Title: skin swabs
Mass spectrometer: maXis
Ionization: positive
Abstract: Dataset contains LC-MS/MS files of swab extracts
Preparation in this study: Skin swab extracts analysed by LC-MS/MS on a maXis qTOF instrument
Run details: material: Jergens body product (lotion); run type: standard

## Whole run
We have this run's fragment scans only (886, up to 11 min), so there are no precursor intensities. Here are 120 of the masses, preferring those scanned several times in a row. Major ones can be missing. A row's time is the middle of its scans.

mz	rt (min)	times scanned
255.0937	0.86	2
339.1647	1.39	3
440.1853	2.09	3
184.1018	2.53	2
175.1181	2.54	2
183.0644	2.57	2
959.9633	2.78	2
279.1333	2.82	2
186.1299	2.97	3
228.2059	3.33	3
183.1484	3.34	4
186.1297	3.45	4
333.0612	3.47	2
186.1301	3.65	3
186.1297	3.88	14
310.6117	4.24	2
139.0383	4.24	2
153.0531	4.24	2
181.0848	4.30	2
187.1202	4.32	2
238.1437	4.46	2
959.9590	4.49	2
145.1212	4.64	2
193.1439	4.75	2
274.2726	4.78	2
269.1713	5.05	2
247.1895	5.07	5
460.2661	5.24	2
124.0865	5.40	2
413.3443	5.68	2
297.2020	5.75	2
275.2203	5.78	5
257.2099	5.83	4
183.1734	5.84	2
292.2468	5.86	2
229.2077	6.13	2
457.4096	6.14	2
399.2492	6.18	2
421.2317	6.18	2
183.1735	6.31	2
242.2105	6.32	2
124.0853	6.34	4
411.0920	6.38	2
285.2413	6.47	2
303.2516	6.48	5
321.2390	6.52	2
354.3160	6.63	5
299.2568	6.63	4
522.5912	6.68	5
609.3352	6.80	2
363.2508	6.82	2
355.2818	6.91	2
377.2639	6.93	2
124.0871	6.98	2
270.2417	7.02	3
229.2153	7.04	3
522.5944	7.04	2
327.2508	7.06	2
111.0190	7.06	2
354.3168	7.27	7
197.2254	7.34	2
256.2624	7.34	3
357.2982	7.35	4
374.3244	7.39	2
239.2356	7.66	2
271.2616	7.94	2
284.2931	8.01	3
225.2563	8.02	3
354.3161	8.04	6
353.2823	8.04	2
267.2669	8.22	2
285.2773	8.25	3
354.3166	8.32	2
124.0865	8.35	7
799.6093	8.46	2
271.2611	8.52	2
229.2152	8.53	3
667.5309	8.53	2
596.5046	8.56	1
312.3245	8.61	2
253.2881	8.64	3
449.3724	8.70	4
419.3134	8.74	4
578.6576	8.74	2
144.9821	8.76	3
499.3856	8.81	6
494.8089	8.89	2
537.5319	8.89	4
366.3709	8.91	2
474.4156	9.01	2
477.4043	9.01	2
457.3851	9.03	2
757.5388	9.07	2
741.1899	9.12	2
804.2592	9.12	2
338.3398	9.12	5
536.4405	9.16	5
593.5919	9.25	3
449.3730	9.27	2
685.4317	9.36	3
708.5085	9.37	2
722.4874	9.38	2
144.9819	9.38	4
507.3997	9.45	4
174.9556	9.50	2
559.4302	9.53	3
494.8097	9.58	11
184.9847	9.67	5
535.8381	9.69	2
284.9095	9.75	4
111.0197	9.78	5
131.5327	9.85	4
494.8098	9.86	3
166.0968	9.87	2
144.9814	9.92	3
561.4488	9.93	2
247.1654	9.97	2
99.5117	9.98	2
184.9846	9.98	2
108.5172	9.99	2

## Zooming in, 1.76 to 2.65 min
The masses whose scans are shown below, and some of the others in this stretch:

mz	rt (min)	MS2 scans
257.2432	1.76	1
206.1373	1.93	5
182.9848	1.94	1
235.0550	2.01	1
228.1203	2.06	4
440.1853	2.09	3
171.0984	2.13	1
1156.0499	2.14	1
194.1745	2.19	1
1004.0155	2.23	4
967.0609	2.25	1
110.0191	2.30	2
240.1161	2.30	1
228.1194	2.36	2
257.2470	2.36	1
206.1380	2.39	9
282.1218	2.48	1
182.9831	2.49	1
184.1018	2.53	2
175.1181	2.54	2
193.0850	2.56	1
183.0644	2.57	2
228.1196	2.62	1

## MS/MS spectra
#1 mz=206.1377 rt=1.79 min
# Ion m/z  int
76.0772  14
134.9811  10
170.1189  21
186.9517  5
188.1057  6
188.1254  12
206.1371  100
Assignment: [M+H]+ of C9H19NO4; best candidate, uncertain: Dexpanthenol, CC(C)(CO)C(O)C(=O)NCCCO. (p = 0.64).
Structure candidates for C9H19NO4 [M+H]+, most likely first:
  Dexpanthenol, CC(C)(CO)C(O)C(=O)NCCCO 0.64
  CC(O)CNC(=O)C(O)C(C)(C)CO (in silico) 0.06
  something else 0.30
Peak formulas, by exact mass:
  76.0772 C3H10NO+
  170.1189 C9H16NO2+ loss of 2 H2O
  206.1371 C9H20NO4+ precursor

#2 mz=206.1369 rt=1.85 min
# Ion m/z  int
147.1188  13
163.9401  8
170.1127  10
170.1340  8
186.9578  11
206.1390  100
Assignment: Tentative composition C9H20NO4+. A better scan would help confirm this.

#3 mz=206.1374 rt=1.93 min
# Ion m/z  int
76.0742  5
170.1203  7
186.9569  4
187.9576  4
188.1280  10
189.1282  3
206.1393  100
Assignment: The ion is C9H20NO4+. A better scan would help confirm this.

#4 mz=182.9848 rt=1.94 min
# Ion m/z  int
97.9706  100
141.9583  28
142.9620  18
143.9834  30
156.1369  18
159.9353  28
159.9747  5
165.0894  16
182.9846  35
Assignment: Reads as inorganic or metal-containing ion. A better scan would help confirm this. (p = 0.77)

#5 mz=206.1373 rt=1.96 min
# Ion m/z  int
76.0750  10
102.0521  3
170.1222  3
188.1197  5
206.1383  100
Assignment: [M+H]+ of C9H19NO4; best candidate, uncertain: Dexpanthenol, CC(C)(CO)C(O)C(=O)NCCCO.

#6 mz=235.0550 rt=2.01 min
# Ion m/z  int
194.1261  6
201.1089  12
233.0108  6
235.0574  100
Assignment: Tentative composition C10H12NaO5+. This ion alone may not settle the call.

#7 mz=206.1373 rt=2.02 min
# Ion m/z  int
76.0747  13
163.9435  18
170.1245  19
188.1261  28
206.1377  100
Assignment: [M+H]+ of C9H19NO4; probably Dexpanthenol, CC(C)(CO)C(O)C(=O)NCCCO or a near isomer. (p = 0.83).
Structure candidates for C9H19NO4 [M+H]+, most likely first:
  Dexpanthenol, CC(C)(CO)C(O)C(=O)NCCCO 0.48
  something else 0.52
Peak formulas, by exact mass:
  76.0747 C3H10NO+
  188.1261 C9H18NO3+ loss of H2O
  206.1377 C9H20NO4+ precursor

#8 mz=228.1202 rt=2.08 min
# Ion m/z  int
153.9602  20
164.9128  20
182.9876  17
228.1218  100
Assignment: Tentative composition C11H18NO4+. A better scan would help confirm this.

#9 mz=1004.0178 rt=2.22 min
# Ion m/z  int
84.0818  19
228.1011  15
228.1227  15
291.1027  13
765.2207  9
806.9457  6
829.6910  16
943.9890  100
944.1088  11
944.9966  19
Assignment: Neutral losses: C2H4O2 to 943.9890. Low-mass fragments fit 84.0818 C5H10N+. Often a marker: 84.0818 (lysine or pipecolate immonium); isomers are possible. Formula: undetermined. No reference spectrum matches.

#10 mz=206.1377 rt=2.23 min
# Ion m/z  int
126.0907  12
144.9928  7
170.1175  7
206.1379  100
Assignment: Tentative composition C9H20NO4+. (p = 0.56).
Structure candidates for C9H19NO4 [M+H]+, most likely first:
  Dexpanthenol, CC(C)(CO)C(O)C(=O)NCCCO 0.11
  something else 0.89
Peak formulas, by exact mass:
  126.0907 C7H12NO+
  170.1175 C9H16NO2+ loss of 2 H2O
  206.1379 C9H20NO4+ precursor

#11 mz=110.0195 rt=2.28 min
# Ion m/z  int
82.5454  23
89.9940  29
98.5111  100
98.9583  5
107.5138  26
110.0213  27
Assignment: Reads as inorganic or metal-containing ion. A better scan would help confirm this. (p = 0.84)

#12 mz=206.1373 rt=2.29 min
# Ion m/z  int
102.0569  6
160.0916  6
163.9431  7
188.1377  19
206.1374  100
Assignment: The ion is C9H20NO4+. A better scan would help confirm this.

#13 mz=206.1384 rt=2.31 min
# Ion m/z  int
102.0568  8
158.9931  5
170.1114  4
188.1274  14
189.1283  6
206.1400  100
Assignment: The ion is C9H20NO4+. A better scan would help confirm this.

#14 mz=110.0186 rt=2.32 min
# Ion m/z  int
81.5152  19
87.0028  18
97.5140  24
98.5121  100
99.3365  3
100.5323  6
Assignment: Reads as inorganic or metal-containing ion. A better scan would help confirm this. (p = 0.90)

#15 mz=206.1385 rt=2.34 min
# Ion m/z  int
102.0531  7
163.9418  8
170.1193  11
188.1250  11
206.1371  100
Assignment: [M+H]+ of C9H19NO4; a weak lead is Dexpanthenol, CC(C)(CO)C(O)C(=O)NCCCO or something close to it.

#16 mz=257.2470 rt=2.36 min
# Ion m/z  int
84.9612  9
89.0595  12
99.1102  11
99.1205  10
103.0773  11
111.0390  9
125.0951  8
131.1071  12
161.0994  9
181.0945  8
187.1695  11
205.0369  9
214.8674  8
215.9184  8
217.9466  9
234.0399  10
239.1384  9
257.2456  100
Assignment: Tentative composition C16H33O2+.

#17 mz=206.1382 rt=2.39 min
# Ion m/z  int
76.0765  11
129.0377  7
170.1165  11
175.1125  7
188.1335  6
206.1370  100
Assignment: [M+H]+ of C9H19NO4; probably Dexpanthenol, CC(C)(CO)C(O)C(=O)NCCCO or a near isomer. (p = 0.83).
Structure candidates for C9H19NO4 [M+H]+, most likely first:
  Dexpanthenol, CC(C)(CO)C(O)C(=O)NCCCO 0.48
  something else 0.52
Peak formulas, by exact mass:
  76.0765 C3H10NO+
  170.1165 C9H16NO2+ loss of 2 H2O
  206.1370 C9H20NO4+ precursor

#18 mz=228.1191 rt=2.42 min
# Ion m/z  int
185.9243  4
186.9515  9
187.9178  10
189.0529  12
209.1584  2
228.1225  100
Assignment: The ion is C9H19NNaO4+. This ion alone may not settle the call.

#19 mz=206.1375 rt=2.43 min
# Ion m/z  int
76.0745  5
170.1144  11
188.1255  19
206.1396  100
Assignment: The ion is C9H20NO4+. A better scan would help confirm this.

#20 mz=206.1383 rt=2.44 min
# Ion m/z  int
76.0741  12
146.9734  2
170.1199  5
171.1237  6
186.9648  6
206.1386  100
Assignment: [M+H]+ of C9H19NO4, probably Dexpanthenol, CC(C)(CO)C(O)C(=O)NCCCO. (p = 0.72).
Structure candidates for C9H19NO4 [M+H]+, most likely first:
  Dexpanthenol, CC(C)(CO)C(O)C(=O)NCCCO 0.72
  something else 0.28
Peak formulas, by exact mass:
  76.0741 C3H10NO+
  206.1386 C9H20NO4+ precursor

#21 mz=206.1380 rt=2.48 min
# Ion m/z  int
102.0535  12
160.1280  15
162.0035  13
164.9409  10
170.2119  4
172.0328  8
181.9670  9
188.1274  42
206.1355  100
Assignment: Neutral losses: H2O to 188.1274. Low-mass fragments fit 102.0535 C4H8NO2+. Formula: undetermined. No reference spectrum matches.

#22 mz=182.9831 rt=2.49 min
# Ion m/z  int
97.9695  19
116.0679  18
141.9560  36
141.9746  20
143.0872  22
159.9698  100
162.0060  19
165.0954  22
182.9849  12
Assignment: Reads as inorganic or metal-containing ion. A better scan would help confirm this. (p = 0.72)

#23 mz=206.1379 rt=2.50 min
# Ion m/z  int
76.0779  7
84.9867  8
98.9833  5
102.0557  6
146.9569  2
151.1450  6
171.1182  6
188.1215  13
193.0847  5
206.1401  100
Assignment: Tentative composition C9H20NO4+.

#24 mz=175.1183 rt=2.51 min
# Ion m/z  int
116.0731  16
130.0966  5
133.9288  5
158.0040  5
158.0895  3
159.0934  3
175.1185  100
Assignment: The ion is C6H15N4O2+.

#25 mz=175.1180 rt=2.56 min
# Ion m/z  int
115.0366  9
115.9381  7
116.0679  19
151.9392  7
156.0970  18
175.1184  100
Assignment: [M+H]+ of C6H14N4O2; a weak lead is Arginine, NC(N)=NCCCC(N)C(=O)O or something close to it.

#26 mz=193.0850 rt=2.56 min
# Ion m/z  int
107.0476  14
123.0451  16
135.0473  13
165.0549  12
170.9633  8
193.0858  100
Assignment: Ion C11H13O3+, likely [M+H]+ of C11H12O3; structure open. (p = 0.97).
Structure candidates for C11H12O3 [M+H]+, most likely first:
  Helional, CC(C=O)Cc1ccc2c(c1)OCO2 0.42
  CC(C=O)Cc1cc(O)c2c(c1O)C2 0.04
  something else 0.54
Peak formulas, by exact mass:
  107.0476 C7H7O+ loss of C4H6O2
  123.0451 C7H7O2+ loss of C4H6O
  165.0549 C9H9O3+ loss of C2H4
  193.0858 C11H13O3+ precursor

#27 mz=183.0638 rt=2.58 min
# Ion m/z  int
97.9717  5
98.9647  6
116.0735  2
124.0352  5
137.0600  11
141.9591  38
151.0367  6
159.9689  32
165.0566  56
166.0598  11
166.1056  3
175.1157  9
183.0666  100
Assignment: Tentative composition C9H11O4+. A better scan would help confirm this.

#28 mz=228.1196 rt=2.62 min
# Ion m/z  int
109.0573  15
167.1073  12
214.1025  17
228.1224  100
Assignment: The ion is C9H19NNaO4+. This ion alone may not settle the call.

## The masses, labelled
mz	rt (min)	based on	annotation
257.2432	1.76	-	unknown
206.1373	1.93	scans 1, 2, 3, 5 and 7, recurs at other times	likely Dexpanthenol or an isomer, C9H19NO4 [M+H]+ (perhaps background, or a peak's tail)
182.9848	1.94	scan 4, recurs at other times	probably an inorganic or metal-containing ion (perhaps background, or a peak's tail)
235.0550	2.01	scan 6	tentatively C10H12NaO5+
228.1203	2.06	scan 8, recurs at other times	tentatively C11H18NO4+ (perhaps background, or a peak's tail)
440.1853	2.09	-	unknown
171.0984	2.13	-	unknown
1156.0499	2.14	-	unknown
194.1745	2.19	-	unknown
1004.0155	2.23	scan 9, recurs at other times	unknown (perhaps background, or a peak's tail)
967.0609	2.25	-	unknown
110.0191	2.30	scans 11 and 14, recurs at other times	probably an inorganic or metal-containing ion (perhaps background, or a peak's tail)
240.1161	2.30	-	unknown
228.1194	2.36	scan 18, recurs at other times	probably C9H19NNaO4+ (perhaps background, or a peak's tail)
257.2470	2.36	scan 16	tentatively C16H33O2+
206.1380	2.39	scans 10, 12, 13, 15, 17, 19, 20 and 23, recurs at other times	likely Dexpanthenol or an isomer, C9H19NO4 [M+H]+ (perhaps background, or a peak's tail)
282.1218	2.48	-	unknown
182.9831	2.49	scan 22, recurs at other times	probably an inorganic or metal-containing ion (perhaps background, or a peak's tail)
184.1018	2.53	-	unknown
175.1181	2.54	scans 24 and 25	tentatively Arginine or an isomer, C6H14N4O2 [M+H]+
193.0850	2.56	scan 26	probably C11H12O3 [M+H]+
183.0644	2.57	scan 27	tentatively C9H11O4+
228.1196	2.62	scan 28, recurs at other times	probably C9H19NNaO4+ (perhaps background, or a peak's tail)